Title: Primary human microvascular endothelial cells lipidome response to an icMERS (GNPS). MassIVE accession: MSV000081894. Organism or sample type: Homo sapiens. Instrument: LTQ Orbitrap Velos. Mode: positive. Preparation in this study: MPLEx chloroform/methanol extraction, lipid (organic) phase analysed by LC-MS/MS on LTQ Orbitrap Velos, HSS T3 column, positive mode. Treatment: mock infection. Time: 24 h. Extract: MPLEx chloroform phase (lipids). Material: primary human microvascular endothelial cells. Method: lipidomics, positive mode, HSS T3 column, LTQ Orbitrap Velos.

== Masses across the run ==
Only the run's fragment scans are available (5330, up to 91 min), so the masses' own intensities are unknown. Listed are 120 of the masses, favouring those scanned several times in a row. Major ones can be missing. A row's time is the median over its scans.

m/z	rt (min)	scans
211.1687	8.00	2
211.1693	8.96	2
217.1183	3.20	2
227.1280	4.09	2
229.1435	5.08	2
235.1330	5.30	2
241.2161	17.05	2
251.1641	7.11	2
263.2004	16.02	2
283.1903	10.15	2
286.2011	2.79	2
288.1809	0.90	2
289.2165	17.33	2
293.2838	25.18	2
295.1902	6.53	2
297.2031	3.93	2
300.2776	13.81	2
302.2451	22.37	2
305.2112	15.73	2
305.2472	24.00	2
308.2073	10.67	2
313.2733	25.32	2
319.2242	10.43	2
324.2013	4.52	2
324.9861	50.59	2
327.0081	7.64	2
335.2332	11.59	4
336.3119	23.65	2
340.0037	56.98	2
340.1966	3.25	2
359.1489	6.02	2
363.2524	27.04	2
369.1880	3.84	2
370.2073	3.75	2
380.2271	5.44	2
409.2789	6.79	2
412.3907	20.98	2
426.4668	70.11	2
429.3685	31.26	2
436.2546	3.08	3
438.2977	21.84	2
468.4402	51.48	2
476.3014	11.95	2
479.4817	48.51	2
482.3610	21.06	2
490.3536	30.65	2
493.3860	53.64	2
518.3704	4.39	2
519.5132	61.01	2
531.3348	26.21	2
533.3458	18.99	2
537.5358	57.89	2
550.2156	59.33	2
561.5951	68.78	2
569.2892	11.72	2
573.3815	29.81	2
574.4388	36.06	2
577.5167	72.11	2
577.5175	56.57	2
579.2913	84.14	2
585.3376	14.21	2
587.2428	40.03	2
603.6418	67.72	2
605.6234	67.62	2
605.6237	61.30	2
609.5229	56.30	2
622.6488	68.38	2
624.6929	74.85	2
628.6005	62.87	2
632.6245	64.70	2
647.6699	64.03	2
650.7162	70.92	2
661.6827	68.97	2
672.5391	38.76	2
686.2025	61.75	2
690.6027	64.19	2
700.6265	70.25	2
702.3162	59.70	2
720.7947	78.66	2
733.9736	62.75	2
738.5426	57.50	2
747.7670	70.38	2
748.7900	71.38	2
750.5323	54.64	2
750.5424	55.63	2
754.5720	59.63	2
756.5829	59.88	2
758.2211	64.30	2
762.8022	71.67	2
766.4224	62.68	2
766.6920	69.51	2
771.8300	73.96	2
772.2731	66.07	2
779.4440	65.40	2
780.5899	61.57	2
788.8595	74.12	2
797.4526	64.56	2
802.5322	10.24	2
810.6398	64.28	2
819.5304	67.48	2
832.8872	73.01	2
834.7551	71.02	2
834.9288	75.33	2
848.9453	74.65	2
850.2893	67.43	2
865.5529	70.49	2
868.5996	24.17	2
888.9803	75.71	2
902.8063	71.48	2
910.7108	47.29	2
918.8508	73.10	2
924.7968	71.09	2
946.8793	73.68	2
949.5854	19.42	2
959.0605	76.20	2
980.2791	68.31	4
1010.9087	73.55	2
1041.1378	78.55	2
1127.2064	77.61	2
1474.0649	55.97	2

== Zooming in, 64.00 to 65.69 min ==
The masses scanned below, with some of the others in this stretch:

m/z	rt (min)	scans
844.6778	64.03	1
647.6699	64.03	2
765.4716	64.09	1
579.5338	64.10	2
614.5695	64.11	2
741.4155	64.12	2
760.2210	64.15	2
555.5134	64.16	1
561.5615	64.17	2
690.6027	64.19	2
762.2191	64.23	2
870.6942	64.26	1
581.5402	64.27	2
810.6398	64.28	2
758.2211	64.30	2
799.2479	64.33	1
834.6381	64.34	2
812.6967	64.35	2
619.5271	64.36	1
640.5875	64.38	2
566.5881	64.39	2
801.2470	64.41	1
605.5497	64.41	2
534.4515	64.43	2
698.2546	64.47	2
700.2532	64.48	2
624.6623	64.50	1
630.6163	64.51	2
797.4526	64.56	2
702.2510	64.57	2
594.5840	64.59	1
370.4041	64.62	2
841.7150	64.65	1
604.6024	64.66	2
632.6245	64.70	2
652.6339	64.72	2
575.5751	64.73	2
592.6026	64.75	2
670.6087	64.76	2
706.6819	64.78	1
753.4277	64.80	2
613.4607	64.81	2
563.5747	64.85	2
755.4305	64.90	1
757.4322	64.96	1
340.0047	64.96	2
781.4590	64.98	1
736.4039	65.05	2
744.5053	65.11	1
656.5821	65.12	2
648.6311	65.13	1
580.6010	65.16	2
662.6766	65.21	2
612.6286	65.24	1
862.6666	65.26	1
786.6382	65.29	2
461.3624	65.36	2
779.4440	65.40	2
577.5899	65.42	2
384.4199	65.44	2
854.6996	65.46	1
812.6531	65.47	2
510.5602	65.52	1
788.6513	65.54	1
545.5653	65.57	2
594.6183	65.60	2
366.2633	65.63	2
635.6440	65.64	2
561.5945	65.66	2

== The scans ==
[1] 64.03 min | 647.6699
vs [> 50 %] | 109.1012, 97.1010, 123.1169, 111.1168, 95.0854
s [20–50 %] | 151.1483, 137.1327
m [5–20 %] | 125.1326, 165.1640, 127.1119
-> Level 4: C44H86O2 | [M+H]+.
Peak assignments:
165.1640 C12H21+
151.1483 C11H19+
137.1327 C10H17+
127.1119 C8H15O+
125.1326 C9H17+
123.1169 C9H15+
111.1168 C8H15+
109.1012 C8H13+
97.1010 C7H13+
95.0854 C7H11+

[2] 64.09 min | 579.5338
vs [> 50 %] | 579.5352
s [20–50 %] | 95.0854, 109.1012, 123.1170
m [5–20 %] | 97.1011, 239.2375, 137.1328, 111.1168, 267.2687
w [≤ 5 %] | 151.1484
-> The ion is C37H71O4+. Estimated probability 1.00.
Peak assignments:
579.5352 C37H71O4+ (precursor)
267.2687 C18H35O+
239.2375 C16H31O+
151.1484 C11H19+
137.1328 C10H17+
123.1170 C9H15+
111.1168 C8H15+
109.1012 C8H13+
97.1011 C7H13+
95.0854 C7H11+

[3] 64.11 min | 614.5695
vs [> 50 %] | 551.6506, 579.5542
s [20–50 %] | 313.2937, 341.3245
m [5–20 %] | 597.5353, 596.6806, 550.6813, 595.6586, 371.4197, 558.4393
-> Tentative composition C37H76NO5+. This scan alone may not settle the call.

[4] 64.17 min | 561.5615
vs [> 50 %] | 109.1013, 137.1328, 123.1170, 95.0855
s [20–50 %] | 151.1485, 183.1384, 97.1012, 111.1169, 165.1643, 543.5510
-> Tentative composition C38H73O2+. Estimated probability 0.78.
Peak assignments:
543.5510 C38H71O+
183.1384 C11H19O2+
165.1643 C12H21+
151.1485 C11H19+
137.1328 C10H17+
123.1170 C9H15+
111.1169 C8H15+
109.1013 C8H13+
97.1012 C7H13+
95.0855 C7H11+

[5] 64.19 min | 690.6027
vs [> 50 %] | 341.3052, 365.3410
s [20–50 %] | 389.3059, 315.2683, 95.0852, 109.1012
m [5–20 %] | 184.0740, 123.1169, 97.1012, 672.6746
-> diacylglycerol; DG 18:0_22:4; C43H76O5; [M+NH4]+. Chain lengths come from the fragments; sn-positions and double-bond positions are open.
Peak assignments:
389.3059 C25H41O3+
365.3410 C24H45O2+
341.3052 C21H41O3+
315.2683 C22H35O+
123.1169 C9H15+
109.1012 C8H13+
97.1012 C7H13+
95.0852 C7H11+

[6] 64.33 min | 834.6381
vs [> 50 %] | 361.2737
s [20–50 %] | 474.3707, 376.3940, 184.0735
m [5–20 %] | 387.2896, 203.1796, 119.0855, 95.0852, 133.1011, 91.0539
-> The ion is C49H89NO7P+. Estimated probability 0.93.
Peak assignments:
474.3707 C26H53NO4P+
387.2896 C25H39O3+
376.3940 C26H50N+
361.2737 C23H37O3+
203.1796 C15H23+
184.0735 C5H15NO4P+
133.1011 C10H13+
119.0855 C9H11+
95.0852 C7H11+
91.0539 C7H7+

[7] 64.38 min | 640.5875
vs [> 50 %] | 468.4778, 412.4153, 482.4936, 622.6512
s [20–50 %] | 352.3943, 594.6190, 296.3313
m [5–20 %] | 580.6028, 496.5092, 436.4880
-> The ion is C39H78NO5+. Estimated probability 0.99.
Peak assignments:
496.5092 C32H66NO2+
482.4936 C31H64NO2+
468.4778 C30H62NO2+
436.4880 C30H62N+
412.4153 C26H54NO2+
352.3943 C24H50N+
296.3313 C20H42N+

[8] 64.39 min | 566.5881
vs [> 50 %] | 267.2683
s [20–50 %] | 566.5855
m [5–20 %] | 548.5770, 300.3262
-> Likely formula C37H75NO2 ([M+H]+, ion C37H76NO2+). Estimated probability 0.91.
Peak assignments:
566.5855 C37H76NO2+ (precursor)
548.5770 C37H74NO+
300.3262 C19H42NO+
267.2683 C18H35O+

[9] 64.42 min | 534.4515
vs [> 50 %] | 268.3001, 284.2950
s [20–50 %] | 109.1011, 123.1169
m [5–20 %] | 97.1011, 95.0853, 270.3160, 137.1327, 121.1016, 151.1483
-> Tentative composition C33H60NO4+. Estimated probability 0.57.
Peak assignments:
284.2950 C18H38NO+
270.3160 C18H40N+
268.3001 C18H38N+
151.1483 C11H19+
137.1327 C10H17+
123.1169 C9H15+
121.1016 C9H13+
109.1011 C8H13+
97.1011 C7H13+
95.0853 C7H11+

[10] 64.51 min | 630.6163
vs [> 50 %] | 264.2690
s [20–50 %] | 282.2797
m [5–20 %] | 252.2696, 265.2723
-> [M+H-H2O]+ of Cer 18:1;O2/24:1, C42H81NO3 (rule-based lipid annotation).
Peak assignments:
282.2797 C18H36NO+
264.2690 C18H34N+
252.2696 C17H34N+

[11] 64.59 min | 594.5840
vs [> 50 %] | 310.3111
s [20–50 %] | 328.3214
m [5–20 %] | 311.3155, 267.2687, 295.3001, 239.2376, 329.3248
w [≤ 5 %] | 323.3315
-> Likely formula C38H75NO3 ([M+H]+, ion C38H76NO3+). Estimated probability 0.97. Likely class: Fatty Acyls.
Peak assignments:
328.3214 C20H42NO2+
323.3315 C22H43O+
310.3111 C20H40NO+
295.3001 C20H39O+
267.2687 C18H35O+
239.2376 C16H31O+
Possible structures for C38H75NO3 [M+H]+ (probability):
2-(octadecanoylamino)ethyl octadecanoate, CCCCCCCCCCCCCCCCCC(=O)NCCOC(=O)CCCCCCCCCCCCCCCCC (0.18)
N-(2-hydroxyethyl)-N-octadecanoyloctadecanamide, CCCCCCCCCCCCCCCCCC(=O)N(CCO)C(=O)CCCCCCCCCCCCCCCCC (0.03)
other (0.79)

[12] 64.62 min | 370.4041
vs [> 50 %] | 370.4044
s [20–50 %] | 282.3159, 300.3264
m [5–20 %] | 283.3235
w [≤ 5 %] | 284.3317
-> The ion is C24H52NO+. Estimated probability 0.99. Likely class: Organonitrogen compounds.
Peak assignments:
370.4044 C24H52NO+ (precursor)
300.3264 C19H42NO+
284.3317 C19H42N+
282.3159 C19H40N+

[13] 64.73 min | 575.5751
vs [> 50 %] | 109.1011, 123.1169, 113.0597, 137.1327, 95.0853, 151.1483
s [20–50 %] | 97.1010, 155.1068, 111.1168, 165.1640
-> Tentative composition C39H75O2+. Estimated probability 0.56.
Peak assignments:
165.1640 C12H21+
155.1068 C9H15O2+
151.1483 C11H19+
137.1327 C10H17+
123.1169 C9H15+
113.0597 C6H9O2+
111.1168 C8H15+
109.1011 C8H13+
97.1010 C7H13+
95.0853 C7H11+

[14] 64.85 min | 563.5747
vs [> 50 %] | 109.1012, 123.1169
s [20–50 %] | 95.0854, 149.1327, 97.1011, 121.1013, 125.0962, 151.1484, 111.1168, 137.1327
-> Likely formula C38H74O2 ([M+H]+, ion C38H75O2+). Estimated probability 0.95.
Peak assignments:
151.1484 C11H19+
149.1327 C11H17+
137.1327 C10H17+
125.0962 C8H13O+
123.1169 C9H15+
121.1013 C9H13+
111.1168 C8H15+
109.1012 C8H13+
97.1011 C7H13+
95.0854 C7H11+

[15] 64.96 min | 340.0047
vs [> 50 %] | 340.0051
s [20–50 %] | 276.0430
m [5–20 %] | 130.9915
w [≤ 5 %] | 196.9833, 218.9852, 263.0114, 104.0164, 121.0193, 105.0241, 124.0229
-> Ranked ion formulas (unconfirmed): C12H10N3O5S2+ 0.09. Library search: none.

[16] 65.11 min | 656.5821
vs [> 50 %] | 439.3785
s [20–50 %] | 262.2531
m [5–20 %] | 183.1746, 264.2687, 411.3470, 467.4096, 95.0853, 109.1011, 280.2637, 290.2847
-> The ion is C39H78NO6+. Estimated probability 1.00.
Peak assignments:
467.4096 C29H55O4+
439.3785 C27H51O4+
411.3470 C25H47O4+
290.2847 C20H36N+
280.2637 C18H34NO+
264.2687 C18H34N+
262.2531 C18H32N+
183.1746 C12H23O+
109.1011 C8H13+
95.0853 C7H11+

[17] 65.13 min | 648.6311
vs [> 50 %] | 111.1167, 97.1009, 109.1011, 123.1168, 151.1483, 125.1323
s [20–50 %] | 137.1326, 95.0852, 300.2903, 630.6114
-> Low-mass fragments fit 151.1483 C11H19+, 137.1326 C10H17+, 125.1323 C9H17+, 123.1168 C9H15+, 111.1167 C8H15+, 109.1011 C8H13+, 97.1009 C7H13+, 95.0852 C7H11+. Formula: undetermined. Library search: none.

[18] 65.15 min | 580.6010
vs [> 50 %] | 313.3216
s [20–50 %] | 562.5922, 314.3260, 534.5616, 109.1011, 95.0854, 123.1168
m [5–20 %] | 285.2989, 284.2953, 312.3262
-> Tentative composition C38H78NO2+. This scan alone may not settle the call. Estimated probability 0.63.
Peak assignments:
562.5922 C38H76NO+
534.5616 C36H72NO+
312.3262 C20H42NO+
284.2953 C18H38NO+
123.1168 C9H15+
109.1011 C8H13+
95.0854 C7H11+

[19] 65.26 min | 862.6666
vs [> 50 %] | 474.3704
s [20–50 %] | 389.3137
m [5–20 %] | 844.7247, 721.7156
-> The ion is C51H93NO7P+. Estimated probability 0.93. Likely class: Glycerophospholipids. This scan alone may not settle the call.
Peak assignments:
474.3704 C26H53NO4P+

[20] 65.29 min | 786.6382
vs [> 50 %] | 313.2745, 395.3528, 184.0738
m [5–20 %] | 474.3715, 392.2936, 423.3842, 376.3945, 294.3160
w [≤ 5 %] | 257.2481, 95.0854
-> The ion is C45H89NO7P+. Estimated probability 1.00.
Peak assignments:
474.3715 C26H53NO4P+
423.3842 C27H51O3+
395.3528 C25H47O3+
376.3945 C26H50N+
313.2745 C19H37O3+
294.3160 C20H40N+
257.2481 C16H33O2+
184.0738 C5H15NO4P+
95.0854 C7H11+

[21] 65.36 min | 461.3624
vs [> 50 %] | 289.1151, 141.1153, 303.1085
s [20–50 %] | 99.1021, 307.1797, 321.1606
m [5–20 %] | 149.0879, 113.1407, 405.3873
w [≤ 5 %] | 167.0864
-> The ion is C29H49O4+. This scan alone may not settle the call. Much of the strong signal is not assigned to this ion.

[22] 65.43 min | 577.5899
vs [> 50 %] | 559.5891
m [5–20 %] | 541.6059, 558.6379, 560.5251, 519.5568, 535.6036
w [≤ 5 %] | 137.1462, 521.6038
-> Tentative composition C39H77O2+. This scan alone may not settle the call. Much of the strong signal is not assigned to this ion.

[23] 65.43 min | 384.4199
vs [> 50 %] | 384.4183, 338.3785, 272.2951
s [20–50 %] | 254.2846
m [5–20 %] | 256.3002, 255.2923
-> The ion is C25H54NO+. Estimated probability 0.96.
Peak assignments:
384.4183 C25H54NO+ (precursor)
338.3785 C23H48N+
272.2951 C17H38NO+
256.3002 C17H38N+
254.2846 C17H36N+

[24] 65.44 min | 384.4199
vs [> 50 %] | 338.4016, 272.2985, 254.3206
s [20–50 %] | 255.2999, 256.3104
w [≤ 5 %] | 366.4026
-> The ion is C25H54NO+. This scan alone may not settle the call. Much of the strong signal is not assigned to this ion.

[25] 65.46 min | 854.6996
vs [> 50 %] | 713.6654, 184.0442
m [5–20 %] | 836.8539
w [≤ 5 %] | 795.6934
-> Tentative composition C50H97NO7P+.

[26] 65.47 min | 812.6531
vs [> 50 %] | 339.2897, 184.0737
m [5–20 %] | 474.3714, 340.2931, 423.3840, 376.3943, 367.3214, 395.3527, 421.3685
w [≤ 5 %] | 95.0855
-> The ion is C47H91NO7P+. Estimated probability 0.99. Likely class: Glycerophospholipids.
Peak assignments:
474.3714 C26H53NO4P+
423.3840 C27H51O3+
421.3685 C27H49O3+
395.3527 C25H47O3+
376.3943 C26H50N+
367.3214 C23H43O3+
339.2897 C21H39O3+
184.0737 C5H15NO4P+
95.0855 C7H11+

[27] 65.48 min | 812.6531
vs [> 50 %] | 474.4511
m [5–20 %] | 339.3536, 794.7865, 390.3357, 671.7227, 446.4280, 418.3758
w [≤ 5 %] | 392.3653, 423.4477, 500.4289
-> Likely formula C47H90NO7P ([M+H]+, ion C47H91NO7P+). This scan alone may not settle the call. Estimated probability 0.92.
Peak assignments:
474.4511 C28H60NO4+
390.3357 C25H44NO2+

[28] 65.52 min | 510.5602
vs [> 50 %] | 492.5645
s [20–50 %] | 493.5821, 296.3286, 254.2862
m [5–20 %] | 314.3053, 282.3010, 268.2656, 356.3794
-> The ion is C34H72NO+. This scan alone may not settle the call.

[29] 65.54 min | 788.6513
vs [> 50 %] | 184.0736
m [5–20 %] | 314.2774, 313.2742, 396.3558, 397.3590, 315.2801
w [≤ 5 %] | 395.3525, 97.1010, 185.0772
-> Level 3: PC O-37:1 | C45H90NO7P | [M+H]+.
Peak assignments:
395.3525 C25H47O3+
313.2742 C19H37O3+
184.0736 C5H15NO4P+
97.1010 C7H13+

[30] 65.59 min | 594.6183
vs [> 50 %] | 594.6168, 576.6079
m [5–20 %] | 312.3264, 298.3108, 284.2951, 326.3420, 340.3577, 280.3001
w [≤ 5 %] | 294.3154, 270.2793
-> Likely formula C39H79NO2 ([M+H]+, ion C39H80NO2+). Estimated probability 0.88.
Peak assignments:
594.6168 C39H80NO2+ (precursor)
576.6079 C39H78NO+
340.3577 C22H46NO+
326.3420 C21H44NO+
312.3264 C20H42NO+
298.3108 C19H40NO+
294.3154 C20H40N+
284.2951 C18H38NO+
280.3001 C19H38N+
270.2793 C17H36NO+

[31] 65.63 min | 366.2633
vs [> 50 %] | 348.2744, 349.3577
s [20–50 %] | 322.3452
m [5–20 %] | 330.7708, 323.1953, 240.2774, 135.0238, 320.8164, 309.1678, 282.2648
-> Tentative composition C21H36NO4+. Much of the strong signal is not assigned to this ion.

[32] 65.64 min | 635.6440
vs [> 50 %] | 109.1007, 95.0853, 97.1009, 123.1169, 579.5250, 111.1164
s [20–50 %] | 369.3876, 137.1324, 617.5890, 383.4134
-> The ion is C41H83N2O2+. Another ion of the same compound would help confirm this. Estimated probability 0.96.
Peak assignments:
137.1324 C10H17+
123.1169 C9H15+
111.1164 C8H15+
109.1007 C8H13+
97.1009 C7H13+
95.0853 C7H11+

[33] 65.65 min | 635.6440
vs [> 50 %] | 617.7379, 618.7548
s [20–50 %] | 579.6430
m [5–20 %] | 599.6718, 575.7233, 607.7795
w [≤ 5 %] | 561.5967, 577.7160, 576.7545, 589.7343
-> Reads as inorganic or metal-containing ion. Estimated probability 0.65.

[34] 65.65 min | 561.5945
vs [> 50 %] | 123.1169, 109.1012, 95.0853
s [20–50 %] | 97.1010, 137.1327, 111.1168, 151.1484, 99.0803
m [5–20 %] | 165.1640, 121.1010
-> Low-mass fragments fit 165.1640 C12H21+, 151.1484 C11H19+, 137.1327 C10H17+, 123.1169 C9H15+, 121.1010 C9H13+, 111.1168 C8H15+, 109.1012 C8H13+, 99.0803 C6H11O+, 97.1010 C7H13+, 95.0853 C7H11+. Ranked ion formulas (unconfirmed): C39H77O+ 0.21. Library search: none.

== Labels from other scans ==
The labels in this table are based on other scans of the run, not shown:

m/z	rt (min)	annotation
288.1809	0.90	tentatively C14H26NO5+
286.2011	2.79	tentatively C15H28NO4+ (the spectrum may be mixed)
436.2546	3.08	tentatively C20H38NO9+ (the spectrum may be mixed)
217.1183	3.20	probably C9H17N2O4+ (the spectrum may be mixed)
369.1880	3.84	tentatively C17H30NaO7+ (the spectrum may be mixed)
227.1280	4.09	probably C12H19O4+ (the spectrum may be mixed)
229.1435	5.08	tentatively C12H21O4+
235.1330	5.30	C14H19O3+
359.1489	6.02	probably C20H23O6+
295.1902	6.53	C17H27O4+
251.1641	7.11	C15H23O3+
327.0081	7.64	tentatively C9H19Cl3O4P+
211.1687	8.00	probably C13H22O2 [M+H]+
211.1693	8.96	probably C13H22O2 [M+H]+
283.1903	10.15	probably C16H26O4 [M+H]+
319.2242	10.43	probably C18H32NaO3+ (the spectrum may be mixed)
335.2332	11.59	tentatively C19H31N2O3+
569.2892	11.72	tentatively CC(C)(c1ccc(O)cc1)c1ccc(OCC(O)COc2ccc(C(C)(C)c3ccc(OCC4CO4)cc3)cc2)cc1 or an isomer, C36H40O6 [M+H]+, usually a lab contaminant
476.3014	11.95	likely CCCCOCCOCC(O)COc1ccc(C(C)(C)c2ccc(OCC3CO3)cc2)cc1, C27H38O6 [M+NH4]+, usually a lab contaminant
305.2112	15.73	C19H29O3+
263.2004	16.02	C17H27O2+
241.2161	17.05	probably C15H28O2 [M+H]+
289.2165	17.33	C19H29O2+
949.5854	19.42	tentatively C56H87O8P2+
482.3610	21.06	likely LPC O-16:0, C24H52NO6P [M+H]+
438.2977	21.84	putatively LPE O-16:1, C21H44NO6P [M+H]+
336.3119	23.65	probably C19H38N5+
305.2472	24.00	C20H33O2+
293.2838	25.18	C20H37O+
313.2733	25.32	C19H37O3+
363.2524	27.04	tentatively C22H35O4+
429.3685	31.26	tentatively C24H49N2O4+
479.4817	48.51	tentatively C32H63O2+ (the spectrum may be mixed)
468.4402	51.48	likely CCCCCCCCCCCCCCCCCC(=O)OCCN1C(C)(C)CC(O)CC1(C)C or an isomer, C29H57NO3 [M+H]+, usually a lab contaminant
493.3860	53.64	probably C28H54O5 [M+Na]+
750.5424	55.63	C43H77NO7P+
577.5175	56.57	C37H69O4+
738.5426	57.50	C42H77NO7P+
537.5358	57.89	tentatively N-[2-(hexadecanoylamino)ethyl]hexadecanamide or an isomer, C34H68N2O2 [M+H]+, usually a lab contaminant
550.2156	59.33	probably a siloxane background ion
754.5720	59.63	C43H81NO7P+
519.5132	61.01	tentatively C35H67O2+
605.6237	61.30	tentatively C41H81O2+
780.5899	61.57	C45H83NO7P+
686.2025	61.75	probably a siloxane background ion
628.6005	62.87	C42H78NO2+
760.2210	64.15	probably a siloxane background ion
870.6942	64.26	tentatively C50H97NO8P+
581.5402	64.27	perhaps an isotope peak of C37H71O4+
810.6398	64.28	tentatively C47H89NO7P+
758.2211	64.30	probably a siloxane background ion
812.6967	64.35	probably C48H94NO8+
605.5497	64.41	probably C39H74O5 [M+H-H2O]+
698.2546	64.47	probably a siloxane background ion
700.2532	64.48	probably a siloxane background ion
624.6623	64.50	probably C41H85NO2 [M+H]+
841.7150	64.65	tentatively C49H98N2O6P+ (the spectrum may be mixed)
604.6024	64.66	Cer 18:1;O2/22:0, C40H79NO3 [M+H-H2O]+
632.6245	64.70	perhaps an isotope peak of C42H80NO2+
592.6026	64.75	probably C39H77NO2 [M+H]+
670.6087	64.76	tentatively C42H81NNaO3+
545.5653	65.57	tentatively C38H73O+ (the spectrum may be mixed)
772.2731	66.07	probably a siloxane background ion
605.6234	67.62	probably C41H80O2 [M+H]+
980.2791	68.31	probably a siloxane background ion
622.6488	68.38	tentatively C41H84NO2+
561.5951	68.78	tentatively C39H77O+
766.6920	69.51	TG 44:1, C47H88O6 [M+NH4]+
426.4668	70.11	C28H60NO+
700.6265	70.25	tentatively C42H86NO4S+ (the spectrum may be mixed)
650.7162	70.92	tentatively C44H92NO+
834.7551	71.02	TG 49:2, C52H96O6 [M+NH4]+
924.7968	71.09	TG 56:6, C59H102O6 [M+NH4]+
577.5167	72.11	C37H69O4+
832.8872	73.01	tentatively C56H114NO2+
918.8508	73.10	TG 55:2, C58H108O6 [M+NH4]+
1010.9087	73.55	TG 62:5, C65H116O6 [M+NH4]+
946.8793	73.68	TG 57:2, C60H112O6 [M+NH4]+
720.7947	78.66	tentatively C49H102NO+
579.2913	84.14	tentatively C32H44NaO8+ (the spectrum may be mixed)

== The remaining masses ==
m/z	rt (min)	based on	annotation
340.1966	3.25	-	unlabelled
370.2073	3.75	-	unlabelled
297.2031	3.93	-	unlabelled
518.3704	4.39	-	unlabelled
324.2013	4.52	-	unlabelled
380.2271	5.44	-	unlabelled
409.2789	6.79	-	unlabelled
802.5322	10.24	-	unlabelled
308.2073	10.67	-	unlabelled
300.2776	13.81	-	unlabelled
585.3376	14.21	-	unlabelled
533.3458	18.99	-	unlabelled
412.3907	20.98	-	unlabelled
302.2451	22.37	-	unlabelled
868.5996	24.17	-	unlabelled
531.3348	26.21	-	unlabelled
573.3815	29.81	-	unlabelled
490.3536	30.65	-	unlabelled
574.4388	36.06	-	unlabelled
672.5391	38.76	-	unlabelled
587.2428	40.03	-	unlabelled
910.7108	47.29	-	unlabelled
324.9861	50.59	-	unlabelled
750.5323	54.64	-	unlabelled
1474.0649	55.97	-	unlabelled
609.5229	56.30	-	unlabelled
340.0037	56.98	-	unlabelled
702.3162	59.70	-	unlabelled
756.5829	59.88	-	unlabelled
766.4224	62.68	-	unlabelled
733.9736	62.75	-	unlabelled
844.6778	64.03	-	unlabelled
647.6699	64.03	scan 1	probably C44H86O2 [M+H]+
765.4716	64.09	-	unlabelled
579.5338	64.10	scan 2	C37H71O4+
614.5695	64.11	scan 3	tentatively C37H76NO5+
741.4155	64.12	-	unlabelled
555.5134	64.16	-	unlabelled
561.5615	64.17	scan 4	tentatively C38H73O2+
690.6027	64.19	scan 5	DG 18:0_22:4, C43H76O5 [M+NH4]+
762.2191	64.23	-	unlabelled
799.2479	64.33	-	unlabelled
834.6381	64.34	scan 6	C49H89NO7P+
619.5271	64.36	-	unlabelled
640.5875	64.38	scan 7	C39H78NO5+
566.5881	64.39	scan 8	probably C37H75NO2 [M+H]+
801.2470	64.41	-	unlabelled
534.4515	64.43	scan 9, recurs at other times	tentatively C33H60NO4+ (perhaps background, or a peak's tail)
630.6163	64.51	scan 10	Cer 18:1;O2/24:1, C42H81NO3 [M+H-H2O]+
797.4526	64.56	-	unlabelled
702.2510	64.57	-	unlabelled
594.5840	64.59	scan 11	probably C38H75NO3 [M+H]+
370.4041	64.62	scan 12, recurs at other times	C24H52NO+ (perhaps background, or a peak's tail)
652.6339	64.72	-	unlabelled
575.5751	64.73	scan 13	tentatively C39H75O2+
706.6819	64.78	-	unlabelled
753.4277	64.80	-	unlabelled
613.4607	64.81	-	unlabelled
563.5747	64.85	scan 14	probably C38H74O2 [M+H]+
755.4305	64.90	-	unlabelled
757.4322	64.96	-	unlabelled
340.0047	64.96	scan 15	unlabelled
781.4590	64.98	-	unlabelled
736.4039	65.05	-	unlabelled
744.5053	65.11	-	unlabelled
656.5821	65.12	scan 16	C39H78NO6+
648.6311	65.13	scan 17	unlabelled
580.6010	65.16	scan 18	tentatively C38H78NO2+
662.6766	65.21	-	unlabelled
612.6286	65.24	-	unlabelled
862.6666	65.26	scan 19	probably C51H93NO7P+
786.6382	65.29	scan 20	C45H89NO7P+
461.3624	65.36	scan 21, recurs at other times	probably C29H49O4+ (the spectrum may be mixed) (perhaps background, or a peak's tail)
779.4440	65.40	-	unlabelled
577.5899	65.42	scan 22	tentatively C39H77O2+ (the spectrum may be mixed)
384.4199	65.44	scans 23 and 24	C25H54NO+
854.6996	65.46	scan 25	tentatively C50H97NO7P+
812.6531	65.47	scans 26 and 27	probably C47H90NO7P [M+H]+
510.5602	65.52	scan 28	probably C34H72NO+
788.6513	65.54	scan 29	PC O-37:1, C45H90NO7P [M+H]+
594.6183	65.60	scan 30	probably C39H79NO2 [M+H]+
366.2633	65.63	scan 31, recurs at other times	tentatively C21H36NO4+ (the spectrum may be mixed) (perhaps background, or a peak's tail)
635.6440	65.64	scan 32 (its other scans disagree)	probably C41H83N2O2+
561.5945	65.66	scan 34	unlabelled
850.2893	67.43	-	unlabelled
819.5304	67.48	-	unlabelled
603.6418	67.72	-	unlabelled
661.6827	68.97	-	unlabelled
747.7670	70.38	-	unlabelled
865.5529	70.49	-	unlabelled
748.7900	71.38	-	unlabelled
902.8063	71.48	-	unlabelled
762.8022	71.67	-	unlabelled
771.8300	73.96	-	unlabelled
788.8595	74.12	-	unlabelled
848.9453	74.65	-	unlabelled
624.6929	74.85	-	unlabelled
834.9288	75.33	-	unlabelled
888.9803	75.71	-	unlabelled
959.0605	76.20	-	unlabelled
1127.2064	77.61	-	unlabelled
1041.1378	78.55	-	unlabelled